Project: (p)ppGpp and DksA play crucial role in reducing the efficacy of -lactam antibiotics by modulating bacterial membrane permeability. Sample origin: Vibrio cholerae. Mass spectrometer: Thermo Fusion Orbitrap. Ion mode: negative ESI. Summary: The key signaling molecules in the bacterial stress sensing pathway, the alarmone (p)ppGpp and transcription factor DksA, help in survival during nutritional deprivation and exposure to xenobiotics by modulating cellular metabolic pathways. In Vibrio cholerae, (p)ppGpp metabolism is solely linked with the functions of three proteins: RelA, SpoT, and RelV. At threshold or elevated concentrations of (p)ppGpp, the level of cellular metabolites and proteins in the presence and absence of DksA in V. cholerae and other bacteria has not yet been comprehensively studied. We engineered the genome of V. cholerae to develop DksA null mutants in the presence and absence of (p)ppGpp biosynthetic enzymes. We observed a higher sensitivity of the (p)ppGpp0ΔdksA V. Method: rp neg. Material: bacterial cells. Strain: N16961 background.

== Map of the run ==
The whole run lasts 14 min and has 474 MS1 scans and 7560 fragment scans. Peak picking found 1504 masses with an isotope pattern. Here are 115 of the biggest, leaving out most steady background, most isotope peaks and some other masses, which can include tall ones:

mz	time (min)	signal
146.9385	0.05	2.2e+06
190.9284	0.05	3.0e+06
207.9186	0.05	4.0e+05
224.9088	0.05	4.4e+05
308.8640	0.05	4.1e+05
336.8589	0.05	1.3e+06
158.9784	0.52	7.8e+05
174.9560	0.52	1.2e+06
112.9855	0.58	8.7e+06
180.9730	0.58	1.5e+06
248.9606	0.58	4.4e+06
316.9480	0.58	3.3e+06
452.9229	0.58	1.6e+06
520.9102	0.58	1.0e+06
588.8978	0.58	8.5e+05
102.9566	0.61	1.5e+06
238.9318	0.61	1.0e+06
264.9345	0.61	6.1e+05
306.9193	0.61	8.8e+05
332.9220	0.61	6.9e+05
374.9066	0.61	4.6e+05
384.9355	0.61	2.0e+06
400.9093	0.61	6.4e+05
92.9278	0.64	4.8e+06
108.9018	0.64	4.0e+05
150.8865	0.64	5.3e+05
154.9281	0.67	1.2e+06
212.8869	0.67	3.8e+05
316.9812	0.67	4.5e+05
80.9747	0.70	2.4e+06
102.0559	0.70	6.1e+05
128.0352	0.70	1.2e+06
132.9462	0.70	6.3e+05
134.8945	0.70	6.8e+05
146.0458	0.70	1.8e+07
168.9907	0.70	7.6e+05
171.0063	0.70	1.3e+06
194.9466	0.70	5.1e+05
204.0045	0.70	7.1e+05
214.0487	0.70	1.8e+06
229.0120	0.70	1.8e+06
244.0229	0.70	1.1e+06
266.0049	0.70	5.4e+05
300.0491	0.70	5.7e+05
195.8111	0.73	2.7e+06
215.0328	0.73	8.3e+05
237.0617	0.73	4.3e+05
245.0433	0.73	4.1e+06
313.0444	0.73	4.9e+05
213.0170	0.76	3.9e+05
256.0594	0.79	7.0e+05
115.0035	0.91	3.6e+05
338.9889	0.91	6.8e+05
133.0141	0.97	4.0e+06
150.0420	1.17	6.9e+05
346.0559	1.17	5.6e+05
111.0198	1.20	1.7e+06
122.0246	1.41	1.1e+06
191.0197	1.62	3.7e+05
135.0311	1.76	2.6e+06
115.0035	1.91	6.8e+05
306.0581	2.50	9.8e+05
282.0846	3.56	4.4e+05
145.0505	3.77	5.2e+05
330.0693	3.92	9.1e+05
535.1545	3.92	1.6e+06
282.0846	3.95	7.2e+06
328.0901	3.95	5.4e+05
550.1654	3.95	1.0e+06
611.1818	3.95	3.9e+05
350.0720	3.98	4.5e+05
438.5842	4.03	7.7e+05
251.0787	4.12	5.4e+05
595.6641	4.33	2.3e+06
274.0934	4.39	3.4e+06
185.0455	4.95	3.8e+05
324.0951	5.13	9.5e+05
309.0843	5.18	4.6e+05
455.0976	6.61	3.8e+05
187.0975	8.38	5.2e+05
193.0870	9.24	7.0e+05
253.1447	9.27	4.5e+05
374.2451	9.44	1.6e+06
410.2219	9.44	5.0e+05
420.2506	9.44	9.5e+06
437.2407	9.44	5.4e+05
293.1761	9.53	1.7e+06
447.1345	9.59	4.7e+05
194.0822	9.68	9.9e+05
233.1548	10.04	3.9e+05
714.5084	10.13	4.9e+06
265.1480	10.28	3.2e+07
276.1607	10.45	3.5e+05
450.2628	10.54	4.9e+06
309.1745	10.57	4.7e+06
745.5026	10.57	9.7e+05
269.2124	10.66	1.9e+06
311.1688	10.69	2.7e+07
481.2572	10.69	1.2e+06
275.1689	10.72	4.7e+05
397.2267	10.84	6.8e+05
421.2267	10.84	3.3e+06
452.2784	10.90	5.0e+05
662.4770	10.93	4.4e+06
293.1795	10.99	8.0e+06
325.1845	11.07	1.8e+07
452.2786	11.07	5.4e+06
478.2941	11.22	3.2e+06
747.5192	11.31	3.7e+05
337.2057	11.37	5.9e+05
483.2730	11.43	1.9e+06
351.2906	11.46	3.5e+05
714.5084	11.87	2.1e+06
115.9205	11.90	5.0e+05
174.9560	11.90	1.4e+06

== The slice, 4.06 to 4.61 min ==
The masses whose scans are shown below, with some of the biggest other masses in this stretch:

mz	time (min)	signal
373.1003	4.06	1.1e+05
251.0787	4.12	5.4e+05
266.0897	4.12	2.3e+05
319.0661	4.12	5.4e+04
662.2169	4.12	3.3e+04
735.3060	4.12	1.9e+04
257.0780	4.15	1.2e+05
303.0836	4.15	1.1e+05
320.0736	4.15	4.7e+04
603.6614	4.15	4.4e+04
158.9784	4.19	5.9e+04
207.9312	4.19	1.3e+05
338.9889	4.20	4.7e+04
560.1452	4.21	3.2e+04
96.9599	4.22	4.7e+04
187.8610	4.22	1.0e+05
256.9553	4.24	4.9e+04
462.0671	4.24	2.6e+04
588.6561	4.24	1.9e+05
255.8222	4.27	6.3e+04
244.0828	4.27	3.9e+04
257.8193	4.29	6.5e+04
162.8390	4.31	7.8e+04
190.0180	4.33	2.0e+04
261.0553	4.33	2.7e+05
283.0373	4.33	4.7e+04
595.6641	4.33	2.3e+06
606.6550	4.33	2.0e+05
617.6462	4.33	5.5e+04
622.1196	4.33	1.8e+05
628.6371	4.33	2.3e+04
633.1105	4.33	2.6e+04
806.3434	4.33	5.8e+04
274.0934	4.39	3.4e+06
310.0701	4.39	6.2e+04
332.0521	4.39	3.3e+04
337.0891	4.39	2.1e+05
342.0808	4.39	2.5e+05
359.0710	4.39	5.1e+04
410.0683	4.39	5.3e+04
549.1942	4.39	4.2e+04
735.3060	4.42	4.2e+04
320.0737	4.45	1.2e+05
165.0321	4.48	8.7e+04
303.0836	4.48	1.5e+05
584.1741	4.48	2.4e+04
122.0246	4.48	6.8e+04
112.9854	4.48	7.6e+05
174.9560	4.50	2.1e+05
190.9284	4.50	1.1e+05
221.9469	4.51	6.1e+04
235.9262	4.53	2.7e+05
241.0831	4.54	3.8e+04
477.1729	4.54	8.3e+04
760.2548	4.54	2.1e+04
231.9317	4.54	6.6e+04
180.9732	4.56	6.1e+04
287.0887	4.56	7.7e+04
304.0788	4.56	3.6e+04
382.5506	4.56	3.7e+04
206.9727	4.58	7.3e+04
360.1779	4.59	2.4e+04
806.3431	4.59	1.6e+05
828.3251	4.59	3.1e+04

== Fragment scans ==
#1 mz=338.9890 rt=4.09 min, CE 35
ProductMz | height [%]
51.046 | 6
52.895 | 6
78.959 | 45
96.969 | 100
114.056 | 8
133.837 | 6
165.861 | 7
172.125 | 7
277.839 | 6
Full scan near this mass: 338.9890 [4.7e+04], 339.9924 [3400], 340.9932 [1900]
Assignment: Ion C6H13O12P2-, likely [M-H]- of C6H14O12P2; structure open. Confidence 0.93. Likely class: Organooxygen compounds.
Possible structures for C6H14O12P2 [M-H]- (probability): 1,6-di-O-phosphono-fructose, O=C(COP(=O)(O)O)C(O)C(O)C(O)COP(=O)(O)O: 0.27 | Fosfructose, O=P(O)(O)OCC1OC(O)(COP(=O)(O)O)C(O)C1O: 0.24 | Fructose 2,6-bisphosphate, O=P(O)(O)OCC1OC(CO)(OP(=O)(O)O)C(O)C1O: 0.08 | O=C(C(CO)OP(=O)(O)O)C(O)C(O)COP(=O)(O)O: 0.08 | O=CC(O)(COP(=O)(O)O)C(O)C(O)COP(=O)(O)O: 0.07 | none of these: 0.26

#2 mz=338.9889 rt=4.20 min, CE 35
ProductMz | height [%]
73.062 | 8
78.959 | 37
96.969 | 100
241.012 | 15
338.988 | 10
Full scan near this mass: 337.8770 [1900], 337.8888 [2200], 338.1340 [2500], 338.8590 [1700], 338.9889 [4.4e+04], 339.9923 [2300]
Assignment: Ion C6H13O12P2-, likely [M-H]- of C6H14O12P2; structure open. Confidence 0.98. Likely class: Organooxygen compounds.

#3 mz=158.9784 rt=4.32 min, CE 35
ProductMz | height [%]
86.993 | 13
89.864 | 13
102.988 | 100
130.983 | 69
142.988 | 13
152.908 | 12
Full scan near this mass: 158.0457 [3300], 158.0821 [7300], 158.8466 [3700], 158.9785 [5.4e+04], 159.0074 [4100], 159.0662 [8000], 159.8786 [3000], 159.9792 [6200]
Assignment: Likely magnesium adduct ion: MgC3H3O6-. Confidence 0.86.

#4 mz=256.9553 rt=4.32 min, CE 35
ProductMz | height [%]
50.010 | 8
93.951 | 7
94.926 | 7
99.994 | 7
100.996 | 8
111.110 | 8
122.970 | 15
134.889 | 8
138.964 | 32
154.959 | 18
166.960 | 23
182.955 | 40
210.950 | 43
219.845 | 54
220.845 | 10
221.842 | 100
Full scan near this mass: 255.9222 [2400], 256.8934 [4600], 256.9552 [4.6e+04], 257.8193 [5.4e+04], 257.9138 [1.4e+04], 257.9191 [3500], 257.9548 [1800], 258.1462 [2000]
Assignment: Likely inorganic or metal-containing ion. Confidence 0.80.

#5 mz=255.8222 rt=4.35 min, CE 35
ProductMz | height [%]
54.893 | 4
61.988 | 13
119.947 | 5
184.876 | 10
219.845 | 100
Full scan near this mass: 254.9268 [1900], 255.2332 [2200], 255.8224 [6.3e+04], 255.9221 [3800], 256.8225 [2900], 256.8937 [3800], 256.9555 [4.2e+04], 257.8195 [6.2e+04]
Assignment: Likely inorganic or metal-containing ion. Confidence 0.80.

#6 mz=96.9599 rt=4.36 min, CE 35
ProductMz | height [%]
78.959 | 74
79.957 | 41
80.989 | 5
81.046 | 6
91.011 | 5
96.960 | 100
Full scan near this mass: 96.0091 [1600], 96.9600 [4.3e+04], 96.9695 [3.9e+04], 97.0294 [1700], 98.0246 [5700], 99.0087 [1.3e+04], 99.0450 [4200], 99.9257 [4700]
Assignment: Likely inorganic or metal-containing ion. Confidence 0.65.

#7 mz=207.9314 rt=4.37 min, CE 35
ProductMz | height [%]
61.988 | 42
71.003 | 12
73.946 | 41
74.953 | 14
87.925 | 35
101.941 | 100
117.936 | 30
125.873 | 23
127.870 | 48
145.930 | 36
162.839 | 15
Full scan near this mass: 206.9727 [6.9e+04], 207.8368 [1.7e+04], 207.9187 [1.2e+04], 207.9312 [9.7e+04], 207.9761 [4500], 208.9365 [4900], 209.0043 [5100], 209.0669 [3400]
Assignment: Likely inorganic or metal-containing ion. Confidence 0.80.

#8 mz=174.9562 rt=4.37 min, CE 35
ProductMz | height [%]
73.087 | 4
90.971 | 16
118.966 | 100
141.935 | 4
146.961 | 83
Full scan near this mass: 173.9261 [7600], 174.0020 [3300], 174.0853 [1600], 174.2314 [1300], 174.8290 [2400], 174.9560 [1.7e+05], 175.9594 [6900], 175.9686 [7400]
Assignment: Likely calcium adduct ion: CaC3H3O6-. Confidence 0.89.

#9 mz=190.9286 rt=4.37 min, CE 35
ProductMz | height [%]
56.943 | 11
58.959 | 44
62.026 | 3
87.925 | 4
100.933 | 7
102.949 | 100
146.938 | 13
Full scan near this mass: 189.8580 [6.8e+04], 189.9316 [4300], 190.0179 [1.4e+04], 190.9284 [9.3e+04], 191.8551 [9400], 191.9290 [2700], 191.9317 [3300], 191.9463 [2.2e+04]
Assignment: Likely inorganic or metal-containing ion. Confidence 0.80.

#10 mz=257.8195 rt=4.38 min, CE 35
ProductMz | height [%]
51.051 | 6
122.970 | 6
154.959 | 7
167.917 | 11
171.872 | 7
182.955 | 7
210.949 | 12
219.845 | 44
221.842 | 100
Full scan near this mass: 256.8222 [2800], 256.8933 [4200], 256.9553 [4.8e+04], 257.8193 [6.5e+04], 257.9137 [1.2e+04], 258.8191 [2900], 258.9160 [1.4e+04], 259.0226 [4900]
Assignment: Likely inorganic or metal-containing ion. Confidence 0.80.

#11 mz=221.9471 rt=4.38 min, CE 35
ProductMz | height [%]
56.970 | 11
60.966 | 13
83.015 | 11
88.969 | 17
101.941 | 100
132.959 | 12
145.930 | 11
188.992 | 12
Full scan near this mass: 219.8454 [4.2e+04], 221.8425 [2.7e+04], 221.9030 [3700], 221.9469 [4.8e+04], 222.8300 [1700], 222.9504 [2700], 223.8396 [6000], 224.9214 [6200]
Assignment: Likely inorganic or metal-containing ion. Confidence 0.80.

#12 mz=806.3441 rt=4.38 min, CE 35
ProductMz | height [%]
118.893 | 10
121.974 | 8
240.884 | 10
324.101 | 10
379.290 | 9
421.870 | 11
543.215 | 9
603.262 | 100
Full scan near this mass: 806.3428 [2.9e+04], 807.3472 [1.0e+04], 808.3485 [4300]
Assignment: Ion C32H52N7O17-, likely [M-H]- of C32H53N7O17; structure open. This scan alone may not settle the call. Confidence 0.86.
Possible structures for C32H53N7O17 [M-H]- (probability): CC(=O)NC1C(O)OC(CO)C(O)C1OC(C)C(=O)NC(C)C(=O)NC(CCC(=O)NC(CCCC(N)C(=O)O)C(=O)NC(C)C(=O)NC(C)C(=O)O)C(=O)O: 0.43 | none of these: 0.57

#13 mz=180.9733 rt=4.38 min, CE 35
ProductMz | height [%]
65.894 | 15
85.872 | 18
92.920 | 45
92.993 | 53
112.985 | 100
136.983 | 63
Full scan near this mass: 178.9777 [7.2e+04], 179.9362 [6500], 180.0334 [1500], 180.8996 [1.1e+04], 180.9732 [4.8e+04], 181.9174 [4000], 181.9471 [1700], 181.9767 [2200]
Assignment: Likely inorganic or metal-containing ion. Confidence 0.80.

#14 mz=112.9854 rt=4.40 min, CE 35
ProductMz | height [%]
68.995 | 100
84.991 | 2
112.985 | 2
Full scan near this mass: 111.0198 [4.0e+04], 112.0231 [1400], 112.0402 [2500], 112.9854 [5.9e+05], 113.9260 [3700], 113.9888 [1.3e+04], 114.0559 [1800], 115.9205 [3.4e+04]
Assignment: Likely Trifluoroacetic acid, O=C(O)C(F)(F)F (C2HF3O2, [M-H]-). This scan alone may not settle the call. Confidence 0.76.
Possible structures for C2HF3O2 [M-H]- (probability): Trifluoroacetic acid, O=C(O)C(F)(F)F: 0.76 | none of these: 0.24

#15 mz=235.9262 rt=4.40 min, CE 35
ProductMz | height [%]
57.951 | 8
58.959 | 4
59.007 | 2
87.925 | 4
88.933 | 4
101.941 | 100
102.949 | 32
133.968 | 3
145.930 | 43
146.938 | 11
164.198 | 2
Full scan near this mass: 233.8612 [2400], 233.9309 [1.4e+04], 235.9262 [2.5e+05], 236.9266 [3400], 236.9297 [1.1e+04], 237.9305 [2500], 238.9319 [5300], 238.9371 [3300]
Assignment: Likely inorganic or metal-containing ion. Confidence 0.80.

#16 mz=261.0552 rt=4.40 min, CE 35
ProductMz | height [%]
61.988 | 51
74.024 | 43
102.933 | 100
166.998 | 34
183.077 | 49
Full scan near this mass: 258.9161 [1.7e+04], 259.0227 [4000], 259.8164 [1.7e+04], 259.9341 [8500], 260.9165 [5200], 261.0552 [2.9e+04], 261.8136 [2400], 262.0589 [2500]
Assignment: Ion formula C9H13N2O5S-; adduct and structure open. Confidence 0.98. Likely class: Carboxylic acids and derivatives. This scan alone may not settle the call.

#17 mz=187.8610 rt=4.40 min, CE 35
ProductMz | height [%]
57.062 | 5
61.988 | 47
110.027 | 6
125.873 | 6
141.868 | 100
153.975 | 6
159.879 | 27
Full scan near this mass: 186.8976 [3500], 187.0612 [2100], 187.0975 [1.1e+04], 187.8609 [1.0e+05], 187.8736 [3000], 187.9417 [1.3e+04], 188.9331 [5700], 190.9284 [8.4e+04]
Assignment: Likely inorganic or metal-containing ion. This scan alone may not settle the call. Confidence 0.78.

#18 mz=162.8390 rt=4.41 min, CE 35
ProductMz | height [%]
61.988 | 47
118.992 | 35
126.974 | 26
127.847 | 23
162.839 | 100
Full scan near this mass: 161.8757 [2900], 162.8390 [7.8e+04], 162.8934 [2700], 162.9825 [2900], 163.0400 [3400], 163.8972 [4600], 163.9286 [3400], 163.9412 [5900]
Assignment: Likely inorganic or metal-containing ion. Confidence 0.65.

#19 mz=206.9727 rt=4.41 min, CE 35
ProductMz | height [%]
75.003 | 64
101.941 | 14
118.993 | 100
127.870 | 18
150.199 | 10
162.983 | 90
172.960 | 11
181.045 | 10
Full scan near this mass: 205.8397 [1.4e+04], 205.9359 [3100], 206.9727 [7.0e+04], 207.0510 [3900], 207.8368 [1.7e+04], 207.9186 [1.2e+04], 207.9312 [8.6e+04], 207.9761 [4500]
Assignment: Likely inorganic or metal-containing ion. This scan alone may not settle the call. Confidence 0.78.

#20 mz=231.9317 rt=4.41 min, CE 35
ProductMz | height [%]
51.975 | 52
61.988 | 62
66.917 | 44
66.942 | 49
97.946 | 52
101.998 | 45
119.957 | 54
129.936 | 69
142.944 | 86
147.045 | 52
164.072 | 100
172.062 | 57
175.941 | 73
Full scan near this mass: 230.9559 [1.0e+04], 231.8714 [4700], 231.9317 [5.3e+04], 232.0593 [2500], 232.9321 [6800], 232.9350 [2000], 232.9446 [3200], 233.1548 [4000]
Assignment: Likely inorganic or metal-containing ion. This scan alone may not settle the call. Confidence 0.78.

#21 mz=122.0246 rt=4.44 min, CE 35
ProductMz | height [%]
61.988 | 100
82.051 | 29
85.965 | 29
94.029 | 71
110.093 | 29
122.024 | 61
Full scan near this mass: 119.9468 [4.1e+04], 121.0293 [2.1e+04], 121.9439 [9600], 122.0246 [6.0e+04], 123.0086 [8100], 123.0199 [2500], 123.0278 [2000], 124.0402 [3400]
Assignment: Tentative composition C6H4NO2-. This scan alone may not settle the call. Much of the strong signal is not assigned to this ion.

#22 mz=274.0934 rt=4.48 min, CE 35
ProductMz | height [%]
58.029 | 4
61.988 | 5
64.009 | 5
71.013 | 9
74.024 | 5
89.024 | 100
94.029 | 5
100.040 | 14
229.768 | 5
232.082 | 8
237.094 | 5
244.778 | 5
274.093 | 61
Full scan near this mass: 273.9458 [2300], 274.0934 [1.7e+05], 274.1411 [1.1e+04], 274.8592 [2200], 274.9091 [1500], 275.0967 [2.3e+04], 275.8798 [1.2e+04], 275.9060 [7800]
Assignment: Ion formula C11H16NO7-; adduct and structure open. Confidence 1.00.

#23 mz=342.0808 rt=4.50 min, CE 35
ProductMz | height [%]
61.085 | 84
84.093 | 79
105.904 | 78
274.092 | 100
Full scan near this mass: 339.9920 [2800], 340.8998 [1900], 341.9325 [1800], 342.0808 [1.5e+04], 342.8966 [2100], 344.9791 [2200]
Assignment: Comes out with scan 22, and the two masses fit one molecule, C11H17NO7, as [M-H]- there and [M-H+HCOONa]- here. So this ion is probably C12H17NNaO9-.

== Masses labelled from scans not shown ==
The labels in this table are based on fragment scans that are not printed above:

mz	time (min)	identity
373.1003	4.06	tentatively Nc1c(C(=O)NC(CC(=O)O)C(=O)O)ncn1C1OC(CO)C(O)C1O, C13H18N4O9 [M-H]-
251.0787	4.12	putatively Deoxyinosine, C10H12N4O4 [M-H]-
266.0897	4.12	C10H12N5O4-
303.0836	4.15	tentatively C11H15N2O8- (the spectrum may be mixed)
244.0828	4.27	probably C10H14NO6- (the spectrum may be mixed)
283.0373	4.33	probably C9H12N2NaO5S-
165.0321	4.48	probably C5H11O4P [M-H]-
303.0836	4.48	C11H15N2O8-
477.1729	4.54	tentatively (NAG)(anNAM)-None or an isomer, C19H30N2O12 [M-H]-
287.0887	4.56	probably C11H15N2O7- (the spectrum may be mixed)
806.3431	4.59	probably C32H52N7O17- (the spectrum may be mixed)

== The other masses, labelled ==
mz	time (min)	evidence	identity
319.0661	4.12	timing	probably [M-H+HCOONa]- of the molecule that gives 251.0787 (putatively Deoxyinosine)
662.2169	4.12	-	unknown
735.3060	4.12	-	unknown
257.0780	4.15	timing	probably [M-H]- of the molecule that gives 303.0836 (tentatively C10H14N2O6)
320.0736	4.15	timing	probably [M+NO3]- of the molecule that gives 303.0836 (tentatively C10H14N2O6)
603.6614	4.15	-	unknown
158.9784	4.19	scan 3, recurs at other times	probably a magnesium adduct ion (perhaps background, or a peak's tail)
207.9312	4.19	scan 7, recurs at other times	probably an inorganic or metal-containing ion (perhaps background, or a peak's tail)
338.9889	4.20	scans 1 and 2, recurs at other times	probably C6H14O12P2 [M-H]- (perhaps background, or a peak's tail)
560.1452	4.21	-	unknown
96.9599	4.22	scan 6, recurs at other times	probably an inorganic or metal-containing ion (perhaps background, or a peak's tail)
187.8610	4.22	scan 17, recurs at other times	probably an inorganic or metal-containing ion (perhaps background, or a peak's tail)
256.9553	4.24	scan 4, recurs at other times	probably an inorganic or metal-containing ion (perhaps background, or a peak's tail)
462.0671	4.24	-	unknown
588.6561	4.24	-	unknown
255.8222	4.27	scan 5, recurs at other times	probably an inorganic or metal-containing ion (perhaps background, or a peak's tail)
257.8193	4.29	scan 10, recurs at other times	probably an inorganic or metal-containing ion (perhaps background, or a peak's tail)
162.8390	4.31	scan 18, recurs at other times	probably an inorganic or metal-containing ion (perhaps background, or a peak's tail)
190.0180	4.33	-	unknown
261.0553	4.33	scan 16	probably C9H13N2O5S-
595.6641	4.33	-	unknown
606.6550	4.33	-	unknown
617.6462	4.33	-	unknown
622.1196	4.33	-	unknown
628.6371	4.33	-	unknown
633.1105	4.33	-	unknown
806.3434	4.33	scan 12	probably C32H53N7O17 [M-H]-
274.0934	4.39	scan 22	C11H16NO7-, which with 310.0701, 337.0891, 342.0808 and 549.1942 fits [M-H]- of C11H17NO7
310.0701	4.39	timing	probably [M+Cl]- of the molecule that gives 274.0934 (C11H17NO7)
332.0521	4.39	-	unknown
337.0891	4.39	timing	probably [M+NO3]- of the molecule that gives 274.0934 (C11H17NO7)
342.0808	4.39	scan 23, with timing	probably [M-H+HCOONa]- of the molecule that gives 274.0934 (C11H17NO7)
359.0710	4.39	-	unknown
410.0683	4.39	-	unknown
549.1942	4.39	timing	probably [2M-H]- of the molecule that gives 274.0934 (C11H17NO7)
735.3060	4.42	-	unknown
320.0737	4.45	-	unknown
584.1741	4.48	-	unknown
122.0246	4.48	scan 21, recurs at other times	tentatively C6H4NO2- (the spectrum may be mixed) (perhaps background, or a peak's tail)
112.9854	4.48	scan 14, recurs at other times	likely Trifluoroacetic acid, C2HF3O2 [M-H]-, usually a lab contaminant (perhaps background, or a peak's tail)
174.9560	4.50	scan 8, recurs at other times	probably a calcium adduct ion (perhaps background, or a peak's tail)
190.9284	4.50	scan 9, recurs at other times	probably an inorganic or metal-containing ion (perhaps background, or a peak's tail)
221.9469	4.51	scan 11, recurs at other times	probably an inorganic or metal-containing ion (perhaps background, or a peak's tail)
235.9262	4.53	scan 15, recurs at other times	probably an inorganic or metal-containing ion (perhaps background, or a peak's tail)
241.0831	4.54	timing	probably [M-H]- of the molecule that gives 287.0887 (C10H14N2O5)
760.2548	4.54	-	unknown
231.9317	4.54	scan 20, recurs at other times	probably an inorganic or metal-containing ion (perhaps background, or a peak's tail)
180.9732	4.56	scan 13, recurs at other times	probably an inorganic or metal-containing ion (perhaps background, or a peak's tail)
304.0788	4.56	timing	probably [M+NO3]- of the molecule that gives 287.0887 (C10H14N2O5)
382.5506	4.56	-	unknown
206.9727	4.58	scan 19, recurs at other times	probably an inorganic or metal-containing ion (perhaps background, or a peak's tail)
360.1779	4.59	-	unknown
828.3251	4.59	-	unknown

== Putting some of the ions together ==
- At 4.12 min, 2 masses probably come from one molecule, putatively Deoxyinosine (C10H12N4O4): 251.0787 [M-H]- and 319.0661 [M-H+HCOONa]-.
- At 4.15 min, 3 masses probably come from one molecule, C10H14N2O6: 303.0836 [M+HCOO]-, 257.0780 [M-H]- and 320.0736 [M+NO3]-.
- At 4.39 min, 5 masses probably come from one molecule, C11H17NO7: 274.0934 [M-H]-, 310.0701 [M+Cl]-, 337.0891 [M+NO3]-, 342.0808 [M-H+HCOONa]- and 549.1942 [2M-H]-.
- At 4.56 min, 3 masses probably come from one molecule, C10H14N2O5: 287.0887 [M+HCOO]-, 241.0831 [M-H]- and 304.0788 [M+NO3]-.